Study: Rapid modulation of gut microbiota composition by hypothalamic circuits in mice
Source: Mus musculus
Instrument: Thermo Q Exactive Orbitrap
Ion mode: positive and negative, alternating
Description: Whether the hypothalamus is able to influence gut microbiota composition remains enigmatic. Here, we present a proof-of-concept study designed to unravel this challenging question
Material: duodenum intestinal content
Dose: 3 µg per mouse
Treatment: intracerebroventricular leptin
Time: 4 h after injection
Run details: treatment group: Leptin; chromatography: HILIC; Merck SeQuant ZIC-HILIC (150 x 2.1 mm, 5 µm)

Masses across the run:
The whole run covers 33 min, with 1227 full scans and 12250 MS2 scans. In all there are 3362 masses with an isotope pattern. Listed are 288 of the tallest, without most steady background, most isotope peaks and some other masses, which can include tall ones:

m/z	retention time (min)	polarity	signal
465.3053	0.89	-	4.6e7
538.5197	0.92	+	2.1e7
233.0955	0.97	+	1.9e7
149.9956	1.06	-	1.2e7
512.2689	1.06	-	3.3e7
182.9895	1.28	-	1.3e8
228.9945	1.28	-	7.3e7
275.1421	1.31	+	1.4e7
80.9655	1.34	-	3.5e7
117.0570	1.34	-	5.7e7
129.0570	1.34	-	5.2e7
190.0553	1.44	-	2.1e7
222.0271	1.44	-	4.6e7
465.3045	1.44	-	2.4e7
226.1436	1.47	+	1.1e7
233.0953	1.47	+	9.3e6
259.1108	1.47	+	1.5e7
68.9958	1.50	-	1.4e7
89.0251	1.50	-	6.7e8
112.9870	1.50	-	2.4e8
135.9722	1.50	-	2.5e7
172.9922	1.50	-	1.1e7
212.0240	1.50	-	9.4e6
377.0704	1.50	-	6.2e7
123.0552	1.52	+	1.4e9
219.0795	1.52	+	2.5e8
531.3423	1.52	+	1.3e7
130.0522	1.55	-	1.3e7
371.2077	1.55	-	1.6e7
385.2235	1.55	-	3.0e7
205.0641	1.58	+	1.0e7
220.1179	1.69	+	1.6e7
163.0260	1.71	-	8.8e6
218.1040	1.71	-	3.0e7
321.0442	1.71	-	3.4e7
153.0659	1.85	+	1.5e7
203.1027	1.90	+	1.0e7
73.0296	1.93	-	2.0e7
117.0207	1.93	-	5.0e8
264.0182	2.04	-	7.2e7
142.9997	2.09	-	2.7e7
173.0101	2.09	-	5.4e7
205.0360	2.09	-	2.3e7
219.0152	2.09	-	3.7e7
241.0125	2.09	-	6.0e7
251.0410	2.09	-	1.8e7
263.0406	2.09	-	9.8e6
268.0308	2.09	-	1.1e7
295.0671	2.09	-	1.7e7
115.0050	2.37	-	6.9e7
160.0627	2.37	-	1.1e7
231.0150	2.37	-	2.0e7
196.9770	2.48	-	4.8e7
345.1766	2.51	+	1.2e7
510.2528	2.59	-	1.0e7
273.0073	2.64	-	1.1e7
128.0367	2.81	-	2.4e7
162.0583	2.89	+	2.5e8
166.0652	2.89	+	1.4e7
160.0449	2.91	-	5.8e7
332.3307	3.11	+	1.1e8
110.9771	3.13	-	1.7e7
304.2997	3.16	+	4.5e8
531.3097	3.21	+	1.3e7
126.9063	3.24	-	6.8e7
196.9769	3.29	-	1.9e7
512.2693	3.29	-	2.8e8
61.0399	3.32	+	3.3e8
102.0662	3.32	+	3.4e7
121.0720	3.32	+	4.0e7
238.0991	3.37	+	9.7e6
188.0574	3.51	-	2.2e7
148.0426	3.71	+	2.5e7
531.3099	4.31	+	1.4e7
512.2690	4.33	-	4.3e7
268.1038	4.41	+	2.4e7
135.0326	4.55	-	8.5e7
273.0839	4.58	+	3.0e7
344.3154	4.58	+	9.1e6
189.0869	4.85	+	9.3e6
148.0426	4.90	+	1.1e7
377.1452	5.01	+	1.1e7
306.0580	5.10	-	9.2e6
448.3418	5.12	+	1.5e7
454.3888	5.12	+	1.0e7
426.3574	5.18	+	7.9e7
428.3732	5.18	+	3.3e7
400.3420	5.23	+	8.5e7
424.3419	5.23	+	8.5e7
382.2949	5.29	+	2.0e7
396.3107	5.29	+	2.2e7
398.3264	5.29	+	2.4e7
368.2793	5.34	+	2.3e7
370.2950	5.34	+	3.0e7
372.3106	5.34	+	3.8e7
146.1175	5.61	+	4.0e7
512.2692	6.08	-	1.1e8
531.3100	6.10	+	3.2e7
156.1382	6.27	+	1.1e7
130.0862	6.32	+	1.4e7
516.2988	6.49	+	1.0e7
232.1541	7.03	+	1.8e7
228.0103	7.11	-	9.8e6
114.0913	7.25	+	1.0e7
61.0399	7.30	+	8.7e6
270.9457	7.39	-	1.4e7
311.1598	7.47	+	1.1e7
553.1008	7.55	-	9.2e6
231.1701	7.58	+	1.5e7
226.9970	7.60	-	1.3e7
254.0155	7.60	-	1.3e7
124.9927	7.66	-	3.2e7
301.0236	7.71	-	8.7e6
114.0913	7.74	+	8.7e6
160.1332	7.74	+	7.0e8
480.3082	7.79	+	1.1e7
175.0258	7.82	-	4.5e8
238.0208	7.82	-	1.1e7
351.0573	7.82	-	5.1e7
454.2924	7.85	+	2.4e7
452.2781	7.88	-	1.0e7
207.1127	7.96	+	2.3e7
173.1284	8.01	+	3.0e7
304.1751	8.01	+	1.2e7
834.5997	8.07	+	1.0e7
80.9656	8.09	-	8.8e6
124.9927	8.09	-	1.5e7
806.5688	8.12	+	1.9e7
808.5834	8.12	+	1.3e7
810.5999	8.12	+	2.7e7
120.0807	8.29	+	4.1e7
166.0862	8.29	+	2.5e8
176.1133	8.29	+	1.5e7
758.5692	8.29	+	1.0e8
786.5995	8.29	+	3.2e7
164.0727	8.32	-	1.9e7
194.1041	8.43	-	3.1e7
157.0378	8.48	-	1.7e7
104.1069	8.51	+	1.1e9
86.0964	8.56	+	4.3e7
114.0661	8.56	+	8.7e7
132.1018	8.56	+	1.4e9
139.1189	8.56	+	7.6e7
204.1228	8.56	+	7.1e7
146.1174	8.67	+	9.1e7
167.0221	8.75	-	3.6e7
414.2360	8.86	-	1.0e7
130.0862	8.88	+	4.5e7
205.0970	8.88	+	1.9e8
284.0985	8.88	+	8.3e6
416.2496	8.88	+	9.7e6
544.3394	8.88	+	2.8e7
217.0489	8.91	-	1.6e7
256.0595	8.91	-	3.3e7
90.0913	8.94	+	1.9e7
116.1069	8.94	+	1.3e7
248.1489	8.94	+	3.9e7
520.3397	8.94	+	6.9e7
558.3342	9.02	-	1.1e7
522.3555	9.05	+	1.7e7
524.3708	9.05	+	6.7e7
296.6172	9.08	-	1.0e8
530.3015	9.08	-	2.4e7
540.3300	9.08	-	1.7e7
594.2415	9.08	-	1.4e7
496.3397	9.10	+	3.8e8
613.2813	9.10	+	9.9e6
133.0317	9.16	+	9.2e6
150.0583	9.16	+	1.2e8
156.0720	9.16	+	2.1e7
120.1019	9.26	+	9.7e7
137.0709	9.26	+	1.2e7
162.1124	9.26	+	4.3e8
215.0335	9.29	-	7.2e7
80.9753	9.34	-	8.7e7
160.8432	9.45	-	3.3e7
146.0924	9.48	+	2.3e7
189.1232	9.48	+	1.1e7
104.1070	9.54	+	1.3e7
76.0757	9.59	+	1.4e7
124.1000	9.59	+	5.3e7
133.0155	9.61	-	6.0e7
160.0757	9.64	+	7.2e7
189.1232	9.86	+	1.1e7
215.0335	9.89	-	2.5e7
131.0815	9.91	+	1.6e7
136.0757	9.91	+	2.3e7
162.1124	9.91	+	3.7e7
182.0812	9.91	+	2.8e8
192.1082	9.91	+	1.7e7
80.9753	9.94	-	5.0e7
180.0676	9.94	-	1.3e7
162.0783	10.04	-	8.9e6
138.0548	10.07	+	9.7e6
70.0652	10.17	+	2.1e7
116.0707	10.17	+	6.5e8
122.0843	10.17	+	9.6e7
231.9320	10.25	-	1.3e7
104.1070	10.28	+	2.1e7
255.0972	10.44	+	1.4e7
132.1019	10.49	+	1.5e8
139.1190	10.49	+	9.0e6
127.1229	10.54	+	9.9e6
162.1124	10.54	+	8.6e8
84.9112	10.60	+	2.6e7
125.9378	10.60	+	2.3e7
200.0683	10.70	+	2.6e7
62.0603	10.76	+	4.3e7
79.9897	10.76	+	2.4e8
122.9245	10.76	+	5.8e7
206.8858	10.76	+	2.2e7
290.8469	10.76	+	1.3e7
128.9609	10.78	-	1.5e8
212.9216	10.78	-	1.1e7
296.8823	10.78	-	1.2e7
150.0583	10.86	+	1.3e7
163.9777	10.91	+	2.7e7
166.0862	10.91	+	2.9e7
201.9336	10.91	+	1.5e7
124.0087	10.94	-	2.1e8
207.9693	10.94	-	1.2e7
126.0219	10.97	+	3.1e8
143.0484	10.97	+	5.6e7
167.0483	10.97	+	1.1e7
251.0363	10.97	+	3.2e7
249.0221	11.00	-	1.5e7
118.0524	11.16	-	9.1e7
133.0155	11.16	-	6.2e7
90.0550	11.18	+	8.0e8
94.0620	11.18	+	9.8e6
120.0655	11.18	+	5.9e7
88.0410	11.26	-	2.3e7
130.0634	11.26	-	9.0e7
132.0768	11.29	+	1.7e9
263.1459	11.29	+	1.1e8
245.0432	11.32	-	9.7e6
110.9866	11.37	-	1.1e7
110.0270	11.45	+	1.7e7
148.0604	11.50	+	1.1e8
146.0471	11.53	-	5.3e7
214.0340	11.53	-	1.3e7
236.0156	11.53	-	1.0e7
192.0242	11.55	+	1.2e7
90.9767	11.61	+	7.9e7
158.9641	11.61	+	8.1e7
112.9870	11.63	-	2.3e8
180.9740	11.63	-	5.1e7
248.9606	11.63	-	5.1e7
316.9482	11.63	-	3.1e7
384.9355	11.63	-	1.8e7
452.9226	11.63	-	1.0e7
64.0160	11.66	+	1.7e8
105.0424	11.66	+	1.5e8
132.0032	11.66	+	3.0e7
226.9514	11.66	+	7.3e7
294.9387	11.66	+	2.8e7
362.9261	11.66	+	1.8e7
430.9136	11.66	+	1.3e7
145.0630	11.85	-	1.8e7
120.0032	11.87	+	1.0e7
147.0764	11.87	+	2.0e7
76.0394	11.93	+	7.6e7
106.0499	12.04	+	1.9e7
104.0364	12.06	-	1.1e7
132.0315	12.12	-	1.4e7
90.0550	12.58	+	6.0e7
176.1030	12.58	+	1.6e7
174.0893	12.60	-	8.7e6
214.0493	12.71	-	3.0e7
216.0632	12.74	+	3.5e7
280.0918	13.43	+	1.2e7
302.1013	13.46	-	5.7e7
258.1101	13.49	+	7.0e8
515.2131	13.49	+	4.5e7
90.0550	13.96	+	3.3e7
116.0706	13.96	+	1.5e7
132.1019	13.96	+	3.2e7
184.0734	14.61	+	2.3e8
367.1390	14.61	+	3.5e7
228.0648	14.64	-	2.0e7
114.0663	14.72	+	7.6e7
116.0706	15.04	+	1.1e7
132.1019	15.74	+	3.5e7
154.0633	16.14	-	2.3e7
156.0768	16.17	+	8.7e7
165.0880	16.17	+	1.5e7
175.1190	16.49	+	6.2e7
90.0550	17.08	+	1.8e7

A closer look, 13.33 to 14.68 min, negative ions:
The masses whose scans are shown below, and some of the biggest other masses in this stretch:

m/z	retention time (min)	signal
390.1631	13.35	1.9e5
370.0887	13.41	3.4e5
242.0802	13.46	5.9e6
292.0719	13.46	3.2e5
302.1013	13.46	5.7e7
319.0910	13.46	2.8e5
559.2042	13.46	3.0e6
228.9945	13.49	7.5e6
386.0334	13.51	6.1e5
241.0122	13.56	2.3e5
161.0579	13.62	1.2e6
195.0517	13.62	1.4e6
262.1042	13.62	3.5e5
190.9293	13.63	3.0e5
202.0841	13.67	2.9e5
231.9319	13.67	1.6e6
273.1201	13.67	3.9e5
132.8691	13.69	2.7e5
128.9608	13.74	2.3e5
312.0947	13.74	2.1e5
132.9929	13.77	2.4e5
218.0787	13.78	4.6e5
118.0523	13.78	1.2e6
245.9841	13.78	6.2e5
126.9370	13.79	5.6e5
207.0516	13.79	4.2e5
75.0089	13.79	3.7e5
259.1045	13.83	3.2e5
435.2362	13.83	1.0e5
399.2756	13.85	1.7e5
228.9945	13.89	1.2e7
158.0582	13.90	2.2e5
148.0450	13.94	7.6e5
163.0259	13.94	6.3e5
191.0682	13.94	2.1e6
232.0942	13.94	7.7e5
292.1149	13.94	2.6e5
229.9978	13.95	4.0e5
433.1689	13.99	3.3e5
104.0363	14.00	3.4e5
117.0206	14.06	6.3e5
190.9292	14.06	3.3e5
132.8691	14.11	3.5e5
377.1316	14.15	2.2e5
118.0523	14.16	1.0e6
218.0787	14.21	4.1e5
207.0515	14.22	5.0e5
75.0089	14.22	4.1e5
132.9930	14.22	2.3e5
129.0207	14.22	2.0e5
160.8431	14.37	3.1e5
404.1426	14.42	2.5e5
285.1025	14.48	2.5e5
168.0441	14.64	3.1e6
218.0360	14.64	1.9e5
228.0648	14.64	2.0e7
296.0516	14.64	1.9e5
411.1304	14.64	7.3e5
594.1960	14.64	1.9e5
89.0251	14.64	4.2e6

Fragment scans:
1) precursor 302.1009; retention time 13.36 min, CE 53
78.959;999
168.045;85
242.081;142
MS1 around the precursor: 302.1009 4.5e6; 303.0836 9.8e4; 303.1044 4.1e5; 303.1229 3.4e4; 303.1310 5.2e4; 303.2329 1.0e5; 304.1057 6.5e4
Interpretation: [M+HCOO]- of C8H20NO6P; best candidate, uncertain: Glycero-3-phosphocholine, C[N+](C)(C)CCOP(=O)([O-])OCC(O)CO. (p = 0.65).
Peak formulas, by exact mass: m/z 242.081 C7H17NO6P- (C2H4O2 lost); m/z 78.959 O3P-
Possible structures (probability): Glycero-3-phosphocholine, C[N+](C)(C)CCOP(=O)([O-])OCC(O)CO as [M+HCOO]-: 0.65; CN(C)CCOP(=O)(O)OCC(O)CO as [M+CH3COO]-: 0.04; beta-glycerylphosphocholine, C[N+](C)(C)CCOP(=O)([O-])OC(CO)CO as [M+HCOO]-: 0.03; not listed: 0.28

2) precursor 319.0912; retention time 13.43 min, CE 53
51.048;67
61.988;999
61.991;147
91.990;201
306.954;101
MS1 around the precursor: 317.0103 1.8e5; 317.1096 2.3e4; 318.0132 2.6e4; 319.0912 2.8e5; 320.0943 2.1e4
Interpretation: Appears at about the same time as scan 1, and the two masses fit one molecule, C8H20NO6P, as [M+HCOO]- there and [M+NO3]- here. Going by this scan only: Candidate ion formulas, none certain: C8H20N2O9P- 0.36.

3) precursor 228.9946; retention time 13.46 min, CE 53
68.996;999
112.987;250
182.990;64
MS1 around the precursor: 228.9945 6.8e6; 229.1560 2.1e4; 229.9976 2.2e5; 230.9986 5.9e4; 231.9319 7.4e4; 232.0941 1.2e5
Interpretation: Tentative composition C4H3F6O4-. (p = 0.84).
Peak formulas, by exact mass: m/z 182.990 C3HF6O2- (CH2O2 lost); m/z 68.996 CF3-

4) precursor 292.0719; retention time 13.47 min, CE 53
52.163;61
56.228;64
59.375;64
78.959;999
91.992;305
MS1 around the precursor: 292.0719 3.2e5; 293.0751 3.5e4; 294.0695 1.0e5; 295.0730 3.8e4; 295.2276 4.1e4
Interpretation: Elutes with scan 1, and the two masses fit one molecule, C8H20NO6P, as [M+HCOO]- there and [M+Cl]- here. [M+Cl]- of C8H20NO6P, probably Glycero-3-phosphocholine, C[N+](C)(C)CCOP(=O)([O-])OCC(O)CO. A better scan would help confirm this. (p = 0.81).
Peak formulas, by exact mass: m/z 91.992 C2H3ClNO-
Possible structures for C8H20NO6P [M+Cl]- (probability): Glycero-3-phosphocholine, C[N+](C)(C)CCOP(=O)([O-])OCC(O)CO: 0.81; not listed: 0.19

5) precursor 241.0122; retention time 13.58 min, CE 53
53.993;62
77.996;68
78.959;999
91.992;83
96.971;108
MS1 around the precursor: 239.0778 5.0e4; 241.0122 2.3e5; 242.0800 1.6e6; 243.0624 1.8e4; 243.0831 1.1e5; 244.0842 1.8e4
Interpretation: C6H10O8P-; most likely C6H11O8P as [M-H]-. No structure assigned. A better scan would help confirm this. (p = 0.82).
Peak formulas, by exact mass: m/z 78.959 O3P-
Possible structures for C6H11O8P [M-H]- (probability): O=C1CC(O)C(O)C(COP(=O)(O)O)O1: 0.05; CC1OC(OP(=O)(O)O)C(O)C(=O)C1O: 0.04; O=C1OC(COP(=O)(O)O)C(O)CC1O (in silico): 0.03; not listed: 0.88

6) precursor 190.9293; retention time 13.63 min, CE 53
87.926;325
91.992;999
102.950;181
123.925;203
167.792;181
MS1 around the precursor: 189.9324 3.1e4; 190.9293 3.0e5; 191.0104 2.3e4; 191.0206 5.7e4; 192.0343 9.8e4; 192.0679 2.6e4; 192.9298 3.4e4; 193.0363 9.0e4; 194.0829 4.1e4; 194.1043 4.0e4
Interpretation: Reads as inorganic or metal-containing ion. A better scan would help confirm this. (p = 0.78)

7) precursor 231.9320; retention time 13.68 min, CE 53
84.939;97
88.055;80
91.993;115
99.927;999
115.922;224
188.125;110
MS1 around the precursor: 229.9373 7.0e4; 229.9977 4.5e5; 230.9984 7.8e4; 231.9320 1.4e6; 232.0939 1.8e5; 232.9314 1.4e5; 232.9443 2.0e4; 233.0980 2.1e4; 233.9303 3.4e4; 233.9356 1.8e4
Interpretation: Reads as inorganic or metal-containing ion. (p = 0.80)

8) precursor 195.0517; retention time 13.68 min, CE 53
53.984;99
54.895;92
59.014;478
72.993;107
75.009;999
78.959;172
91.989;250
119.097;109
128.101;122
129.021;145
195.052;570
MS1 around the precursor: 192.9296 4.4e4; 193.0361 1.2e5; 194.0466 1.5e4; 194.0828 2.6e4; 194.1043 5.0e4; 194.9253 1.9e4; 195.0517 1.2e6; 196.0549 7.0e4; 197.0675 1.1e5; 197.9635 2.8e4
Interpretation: Likely Gluconic acid, O=C(O)C(O)C(O)C(O)C(O)CO or a close isomer (C6H12O7, [M-H]-). (p = 0.84). Likely class: Organooxygen compounds.
Peak formulas, by exact mass: m/z 195.052 precursor; m/z 75.009 C2H3O3-; m/z 72.993 C2HO3-; m/z 59.014 C2H3O2-

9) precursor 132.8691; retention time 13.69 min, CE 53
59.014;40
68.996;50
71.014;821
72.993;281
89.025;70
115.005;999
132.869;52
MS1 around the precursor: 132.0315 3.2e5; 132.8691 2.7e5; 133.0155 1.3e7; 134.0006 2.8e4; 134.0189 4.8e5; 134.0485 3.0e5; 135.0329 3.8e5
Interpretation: Unassigned. The spectrum may be mixed.

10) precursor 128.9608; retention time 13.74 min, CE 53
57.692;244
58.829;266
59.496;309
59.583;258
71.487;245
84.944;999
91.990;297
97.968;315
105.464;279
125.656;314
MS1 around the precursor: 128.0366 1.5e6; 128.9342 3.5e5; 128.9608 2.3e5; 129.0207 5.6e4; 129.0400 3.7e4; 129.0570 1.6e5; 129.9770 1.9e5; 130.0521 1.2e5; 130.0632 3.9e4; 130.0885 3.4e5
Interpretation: Reads as inorganic or metal-containing ion. (p = 0.80) The spectrum may be mixed.

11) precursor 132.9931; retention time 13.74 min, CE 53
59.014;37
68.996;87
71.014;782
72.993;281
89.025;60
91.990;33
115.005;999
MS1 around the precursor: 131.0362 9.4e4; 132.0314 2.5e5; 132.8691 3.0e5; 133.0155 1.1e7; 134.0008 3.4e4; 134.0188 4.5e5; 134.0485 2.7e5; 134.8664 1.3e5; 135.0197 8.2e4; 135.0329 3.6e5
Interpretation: Low-mass fragments fit 71.014 C3H3O2-. The spectrum may be mixed.

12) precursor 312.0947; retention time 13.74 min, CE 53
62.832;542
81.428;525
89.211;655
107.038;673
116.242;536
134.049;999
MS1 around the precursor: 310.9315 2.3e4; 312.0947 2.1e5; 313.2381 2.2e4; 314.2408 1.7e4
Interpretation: Likely Adenosine, Nc1ncnc2c1ncn2C1OC(CO)C(O)C1O or a close isomer (C10H13N5O4, [M+HCOO]-). Some main peaks are unassigned, so the spectrum may be mixed.

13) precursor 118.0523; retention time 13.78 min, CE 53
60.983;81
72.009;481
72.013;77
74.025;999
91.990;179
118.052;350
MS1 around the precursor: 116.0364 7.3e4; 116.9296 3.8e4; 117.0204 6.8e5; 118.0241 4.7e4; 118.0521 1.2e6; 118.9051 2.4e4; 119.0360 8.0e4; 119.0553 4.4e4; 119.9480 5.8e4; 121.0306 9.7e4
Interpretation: Low-mass fragments fit 74.025 C2H4NO2-, 72.009 C2H2NO2-. Often a marker: 74.025 (glycinate); isomers are possible.

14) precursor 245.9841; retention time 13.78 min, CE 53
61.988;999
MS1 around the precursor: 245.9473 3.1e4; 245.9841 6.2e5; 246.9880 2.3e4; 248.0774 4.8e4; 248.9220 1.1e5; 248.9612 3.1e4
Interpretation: Candidate ion formulas, none certain: C4H9NO7PS- 0.16.

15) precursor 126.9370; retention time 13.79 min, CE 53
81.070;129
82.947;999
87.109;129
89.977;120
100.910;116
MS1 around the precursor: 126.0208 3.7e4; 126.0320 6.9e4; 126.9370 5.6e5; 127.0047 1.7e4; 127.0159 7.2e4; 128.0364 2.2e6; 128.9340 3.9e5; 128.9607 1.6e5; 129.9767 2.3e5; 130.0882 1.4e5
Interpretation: Reads as inorganic or metal-containing ion. (p = 0.65)

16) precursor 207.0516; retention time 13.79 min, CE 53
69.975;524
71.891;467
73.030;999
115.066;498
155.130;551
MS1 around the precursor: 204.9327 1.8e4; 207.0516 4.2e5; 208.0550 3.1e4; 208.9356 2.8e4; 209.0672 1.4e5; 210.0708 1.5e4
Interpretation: Composition C7H11O7-; not identified further. A better scan would help confirm this. Some main peaks are unassigned, so the spectrum may be mixed.

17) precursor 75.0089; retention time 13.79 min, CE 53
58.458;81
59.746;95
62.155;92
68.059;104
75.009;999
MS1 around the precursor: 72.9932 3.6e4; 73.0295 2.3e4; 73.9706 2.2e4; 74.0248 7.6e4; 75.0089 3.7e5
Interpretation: Composition C2H3O3-; not identified further. A better scan would help confirm this.

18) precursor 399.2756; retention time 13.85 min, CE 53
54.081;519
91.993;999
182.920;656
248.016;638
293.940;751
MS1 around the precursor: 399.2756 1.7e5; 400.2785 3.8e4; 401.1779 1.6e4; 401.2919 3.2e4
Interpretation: Tentative composition C22H39O6-. A better scan would help confirm this. Some main peaks are unassigned, so the spectrum may be mixed.

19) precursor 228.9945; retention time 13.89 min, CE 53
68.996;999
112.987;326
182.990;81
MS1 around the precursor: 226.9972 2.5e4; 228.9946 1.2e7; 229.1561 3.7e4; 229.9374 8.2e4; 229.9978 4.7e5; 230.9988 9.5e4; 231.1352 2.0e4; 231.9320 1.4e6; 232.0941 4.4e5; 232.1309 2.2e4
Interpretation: Composition C4H3F6O4-; not identified further. (p = 0.99).
Peak formulas, by exact mass: m/z 182.990 C3HF6O2- (CH2O2 lost); m/z 68.996 CF3-

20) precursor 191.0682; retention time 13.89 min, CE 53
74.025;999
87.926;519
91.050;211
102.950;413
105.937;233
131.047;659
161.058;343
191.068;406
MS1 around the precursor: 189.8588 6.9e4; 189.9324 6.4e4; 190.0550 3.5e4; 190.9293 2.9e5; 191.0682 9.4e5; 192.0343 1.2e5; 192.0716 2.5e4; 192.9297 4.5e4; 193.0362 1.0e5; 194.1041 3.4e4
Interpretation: Mass differences fit CH2O to 161.058, C2H4O2 to 131.047. Low-mass fragments fit 74.025 C2H4NO2-. Often a marker: 74.025 (glycinate); isomers are possible.

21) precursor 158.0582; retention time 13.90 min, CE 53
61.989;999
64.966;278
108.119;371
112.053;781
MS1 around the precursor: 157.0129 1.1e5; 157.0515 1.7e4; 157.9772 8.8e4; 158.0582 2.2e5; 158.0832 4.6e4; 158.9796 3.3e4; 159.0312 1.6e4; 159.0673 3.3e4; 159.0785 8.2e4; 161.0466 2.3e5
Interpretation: Tentative composition C3H13NO4P-. A better scan would help confirm this.

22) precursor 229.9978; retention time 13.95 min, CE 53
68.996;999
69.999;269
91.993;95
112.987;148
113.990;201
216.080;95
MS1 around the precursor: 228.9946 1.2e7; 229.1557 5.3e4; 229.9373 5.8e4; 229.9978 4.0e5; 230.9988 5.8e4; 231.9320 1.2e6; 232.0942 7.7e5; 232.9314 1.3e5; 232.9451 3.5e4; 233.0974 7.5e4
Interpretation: Tentative composition C4H3F6O4-. The selected precursor is its M+1 isotope peak. (p = 0.81)

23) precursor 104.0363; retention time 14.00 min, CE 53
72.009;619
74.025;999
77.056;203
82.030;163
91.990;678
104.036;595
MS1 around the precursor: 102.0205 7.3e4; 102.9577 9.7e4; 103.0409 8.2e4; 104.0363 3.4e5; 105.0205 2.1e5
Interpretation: Mass differences fit CH2O to 74.025, CH4O to 72.009. Low-mass fragments fit 74.025 C2H4NO2-, 72.009 C2H2NO2-. Often a marker: 74.025 (glycinate); isomers are possible.

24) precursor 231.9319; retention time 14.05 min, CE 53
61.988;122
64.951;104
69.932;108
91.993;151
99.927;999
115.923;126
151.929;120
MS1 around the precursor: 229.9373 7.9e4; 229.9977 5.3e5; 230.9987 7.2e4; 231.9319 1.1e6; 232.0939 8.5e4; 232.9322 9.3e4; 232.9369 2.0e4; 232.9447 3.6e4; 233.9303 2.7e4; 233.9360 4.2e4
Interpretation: Reads as inorganic or metal-containing ion. A better scan would help confirm this. (p = 0.78)

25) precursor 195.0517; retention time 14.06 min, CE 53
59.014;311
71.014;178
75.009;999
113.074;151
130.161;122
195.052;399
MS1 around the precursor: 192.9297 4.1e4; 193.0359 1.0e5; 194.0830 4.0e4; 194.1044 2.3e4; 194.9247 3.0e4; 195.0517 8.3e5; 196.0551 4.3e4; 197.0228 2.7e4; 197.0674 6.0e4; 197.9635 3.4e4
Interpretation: Likely Gluconic acid, O=C(O)C(O)C(O)C(O)C(O)CO or a close isomer (C6H12O7, [M-H]-). A better scan would help confirm this. (p = 0.75).
Peak formulas, by exact mass: m/z 195.052 precursor; m/z 75.009 C2H3O3-; m/z 71.014 C3H3O2-; m/z 59.014 C2H3O2-

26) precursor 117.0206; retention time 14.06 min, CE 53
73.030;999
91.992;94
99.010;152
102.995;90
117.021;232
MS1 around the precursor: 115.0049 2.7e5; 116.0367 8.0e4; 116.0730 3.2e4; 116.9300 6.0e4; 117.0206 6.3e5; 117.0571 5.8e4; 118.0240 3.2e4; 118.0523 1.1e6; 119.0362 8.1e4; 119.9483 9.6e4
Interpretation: Tentative composition C5HN4-. Another ion of the same compound would help confirm this.

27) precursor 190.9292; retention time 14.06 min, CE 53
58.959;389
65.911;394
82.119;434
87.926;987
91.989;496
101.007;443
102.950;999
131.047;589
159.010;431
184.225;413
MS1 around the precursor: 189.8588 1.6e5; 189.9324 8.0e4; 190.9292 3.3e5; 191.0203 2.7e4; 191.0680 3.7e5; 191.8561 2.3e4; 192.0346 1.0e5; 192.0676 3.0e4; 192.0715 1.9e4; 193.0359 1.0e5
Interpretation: Reads as inorganic or metal-containing ion. A better scan would help confirm this. (p = 0.78) The spectrum may be mixed.

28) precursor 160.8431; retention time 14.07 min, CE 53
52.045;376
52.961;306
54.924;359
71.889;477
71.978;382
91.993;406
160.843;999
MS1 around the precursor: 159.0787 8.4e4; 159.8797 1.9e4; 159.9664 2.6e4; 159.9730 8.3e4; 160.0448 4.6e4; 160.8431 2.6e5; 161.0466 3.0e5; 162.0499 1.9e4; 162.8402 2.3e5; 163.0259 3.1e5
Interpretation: Reads as inorganic or metal-containing ion. A better scan would help confirm this. (p = 0.78) The spectrum may be mixed.

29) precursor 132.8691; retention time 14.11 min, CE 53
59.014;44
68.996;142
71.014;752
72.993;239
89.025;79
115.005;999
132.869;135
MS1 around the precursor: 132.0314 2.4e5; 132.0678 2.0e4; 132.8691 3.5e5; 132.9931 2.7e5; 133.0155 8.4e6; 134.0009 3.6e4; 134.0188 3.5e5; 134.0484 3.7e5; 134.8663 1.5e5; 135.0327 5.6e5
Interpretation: No annotation. The spectrum may be mixed.

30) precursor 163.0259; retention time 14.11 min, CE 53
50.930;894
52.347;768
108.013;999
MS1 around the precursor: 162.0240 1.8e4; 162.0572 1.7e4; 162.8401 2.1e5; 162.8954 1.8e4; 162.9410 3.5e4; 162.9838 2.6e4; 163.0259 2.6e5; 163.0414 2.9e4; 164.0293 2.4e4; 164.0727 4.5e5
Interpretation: Tentative composition C6H3N4O2-. A better scan would help confirm this. Some main peaks are unassigned, so the spectrum may be mixed. The spectrum may be mixed.

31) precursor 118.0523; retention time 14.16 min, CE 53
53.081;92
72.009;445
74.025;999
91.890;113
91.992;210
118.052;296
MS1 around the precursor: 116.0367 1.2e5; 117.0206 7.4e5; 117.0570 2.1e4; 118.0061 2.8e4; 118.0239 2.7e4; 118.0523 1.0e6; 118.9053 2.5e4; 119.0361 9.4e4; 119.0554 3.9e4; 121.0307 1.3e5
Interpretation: Low-mass fragments fit 74.025 C2H4NO2-, 72.009 C2H2NO2-. Often a marker: 74.025 (glycinate); isomers are possible.

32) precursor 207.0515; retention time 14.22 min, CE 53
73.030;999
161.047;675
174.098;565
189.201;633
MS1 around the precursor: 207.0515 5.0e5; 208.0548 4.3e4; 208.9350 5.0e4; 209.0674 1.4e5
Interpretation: Composition C7H11O7-; not identified further. A better scan would help confirm this.

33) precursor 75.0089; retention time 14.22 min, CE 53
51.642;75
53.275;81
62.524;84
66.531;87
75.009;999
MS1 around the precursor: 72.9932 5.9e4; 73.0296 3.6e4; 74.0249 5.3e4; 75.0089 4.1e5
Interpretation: Composition C2H3O3-; not identified further. A better scan would help confirm this.

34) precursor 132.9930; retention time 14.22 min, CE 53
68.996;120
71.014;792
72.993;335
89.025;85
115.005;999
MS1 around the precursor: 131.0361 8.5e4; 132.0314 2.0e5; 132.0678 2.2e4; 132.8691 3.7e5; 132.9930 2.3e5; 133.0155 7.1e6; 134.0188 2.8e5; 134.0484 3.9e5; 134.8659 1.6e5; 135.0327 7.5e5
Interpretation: Low-mass fragments fit 71.014 C3H3O2-. The spectrum may be mixed.

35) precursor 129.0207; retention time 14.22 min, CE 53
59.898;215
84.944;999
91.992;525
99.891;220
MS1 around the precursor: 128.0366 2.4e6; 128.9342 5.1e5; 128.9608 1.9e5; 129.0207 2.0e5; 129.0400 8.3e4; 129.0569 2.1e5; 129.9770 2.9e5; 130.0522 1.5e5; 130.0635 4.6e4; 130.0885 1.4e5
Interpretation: Reads as inorganic or metal-containing ion. (p = 0.65) The spectrum may be mixed.

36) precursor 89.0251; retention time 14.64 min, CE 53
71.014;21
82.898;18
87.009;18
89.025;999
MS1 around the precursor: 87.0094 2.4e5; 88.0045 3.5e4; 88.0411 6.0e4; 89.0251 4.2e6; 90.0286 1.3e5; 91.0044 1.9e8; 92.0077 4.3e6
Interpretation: Tentative composition C3H5O3-.

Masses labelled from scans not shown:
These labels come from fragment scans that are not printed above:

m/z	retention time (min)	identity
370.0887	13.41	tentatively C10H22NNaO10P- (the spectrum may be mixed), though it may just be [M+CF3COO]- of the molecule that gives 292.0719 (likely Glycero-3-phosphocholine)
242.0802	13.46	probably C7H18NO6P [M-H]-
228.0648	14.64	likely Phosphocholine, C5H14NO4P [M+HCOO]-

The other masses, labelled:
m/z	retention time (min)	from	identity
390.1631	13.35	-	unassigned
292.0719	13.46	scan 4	likely Glycero-3-phosphocholine, C8H20NO6P [M+Cl]-
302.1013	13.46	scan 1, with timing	probably [M+HCOO]- of the molecule that gives 292.0719 (likely Glycero-3-phosphocholine)
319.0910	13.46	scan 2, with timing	probably [M+NO3]- of the molecule that gives 292.0719 (likely Glycero-3-phosphocholine)
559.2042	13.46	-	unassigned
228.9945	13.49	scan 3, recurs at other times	tentatively C4H3F6O4- (perhaps background, or a peak's tail)
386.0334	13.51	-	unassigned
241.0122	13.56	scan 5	probably C6H11O8P [M-H]-
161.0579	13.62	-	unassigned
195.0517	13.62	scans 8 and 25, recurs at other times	likely Gluconic acid or an isomer, C6H12O7 [M-H]- (perhaps background, or a peak's tail)
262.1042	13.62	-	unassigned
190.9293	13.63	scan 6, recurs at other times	probably an inorganic or metal-containing ion (perhaps background, or a peak's tail)
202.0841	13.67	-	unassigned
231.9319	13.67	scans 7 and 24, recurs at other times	probably an inorganic or metal-containing ion (perhaps background, or a peak's tail)
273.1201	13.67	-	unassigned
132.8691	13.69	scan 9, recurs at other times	unassigned (perhaps background, or a peak's tail)
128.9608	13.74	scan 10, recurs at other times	probably an inorganic or metal-containing ion (perhaps background, or a peak's tail)
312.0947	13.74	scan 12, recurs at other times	likely Adenosine or an isomer, C10H13N5O4 [M+HCOO]- (the spectrum may be mixed) (perhaps background, or a peak's tail)
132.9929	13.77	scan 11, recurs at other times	unassigned (perhaps background, or a peak's tail)
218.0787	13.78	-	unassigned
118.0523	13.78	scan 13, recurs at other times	unassigned (perhaps background, or a peak's tail)
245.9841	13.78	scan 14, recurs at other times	unassigned (perhaps background, or a peak's tail)
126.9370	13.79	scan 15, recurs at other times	probably an inorganic or metal-containing ion (perhaps background, or a peak's tail)
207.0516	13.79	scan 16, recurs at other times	probably C7H11O7- (the spectrum may be mixed) (perhaps background, or a peak's tail)
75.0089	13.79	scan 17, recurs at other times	probably C2H3O3- (perhaps background, or a peak's tail)
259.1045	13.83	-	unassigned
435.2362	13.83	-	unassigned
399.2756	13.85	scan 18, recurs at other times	tentatively C22H39O6- (the spectrum may be mixed) (perhaps background, or a peak's tail)
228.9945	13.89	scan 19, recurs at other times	C4H3F6O4- (perhaps background, or a peak's tail)
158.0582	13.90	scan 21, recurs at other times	tentatively C3H13NO4P- (perhaps background, or a peak's tail)
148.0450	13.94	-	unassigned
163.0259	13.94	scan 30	tentatively C6H3N4O2- (the spectrum may be mixed)
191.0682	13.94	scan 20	unassigned
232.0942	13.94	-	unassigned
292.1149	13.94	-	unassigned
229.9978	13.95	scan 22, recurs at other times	perhaps an isotope peak of C4H3F6O4- (perhaps background, or a peak's tail)
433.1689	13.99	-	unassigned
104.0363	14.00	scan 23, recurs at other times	unassigned (perhaps background, or a peak's tail)
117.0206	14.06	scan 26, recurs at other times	tentatively C5HN4- (perhaps background, or a peak's tail)
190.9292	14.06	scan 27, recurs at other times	probably an inorganic or metal-containing ion (perhaps background, or a peak's tail)
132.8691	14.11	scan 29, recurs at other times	unassigned (perhaps background, or a peak's tail)
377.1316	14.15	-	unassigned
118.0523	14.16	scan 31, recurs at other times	unassigned (perhaps background, or a peak's tail)
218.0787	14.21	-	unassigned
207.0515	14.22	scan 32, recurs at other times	probably C7H11O7- (perhaps background, or a peak's tail)
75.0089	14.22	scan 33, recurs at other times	probably C2H3O3- (perhaps background, or a peak's tail)
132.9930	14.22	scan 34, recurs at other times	unassigned (perhaps background, or a peak's tail)
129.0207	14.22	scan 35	probably an inorganic or metal-containing ion
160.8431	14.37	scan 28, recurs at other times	probably an inorganic or metal-containing ion (perhaps background, or a peak's tail)
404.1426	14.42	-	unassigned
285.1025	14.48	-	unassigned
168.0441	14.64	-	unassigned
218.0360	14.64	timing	probably [M+Cl]- of the molecule that gives 228.0648 (likely Phosphocholine)
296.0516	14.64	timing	probably [M+HCOO+HCOONa]- of the molecule that gives 228.0648 (likely Phosphocholine)
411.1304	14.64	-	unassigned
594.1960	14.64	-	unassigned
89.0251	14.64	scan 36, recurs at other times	tentatively C3H5O3- (perhaps background, or a peak's tail)

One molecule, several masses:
- At 13.46 min, 3 masses probably come from one molecule, likely Glycero-3-phosphocholine (C8H20NO6P): 292.0719 [M+Cl]-, 302.1013 [M+HCOO]- and 319.0910 [M+NO3]-.
- At 14.64 min, 3 masses probably come from one molecule, likely Phosphocholine (C5H14NO4P): 228.0648 [M+HCOO]-, 218.0360 [M+Cl]- and 296.0516 [M+HCOO+HCOONa]-.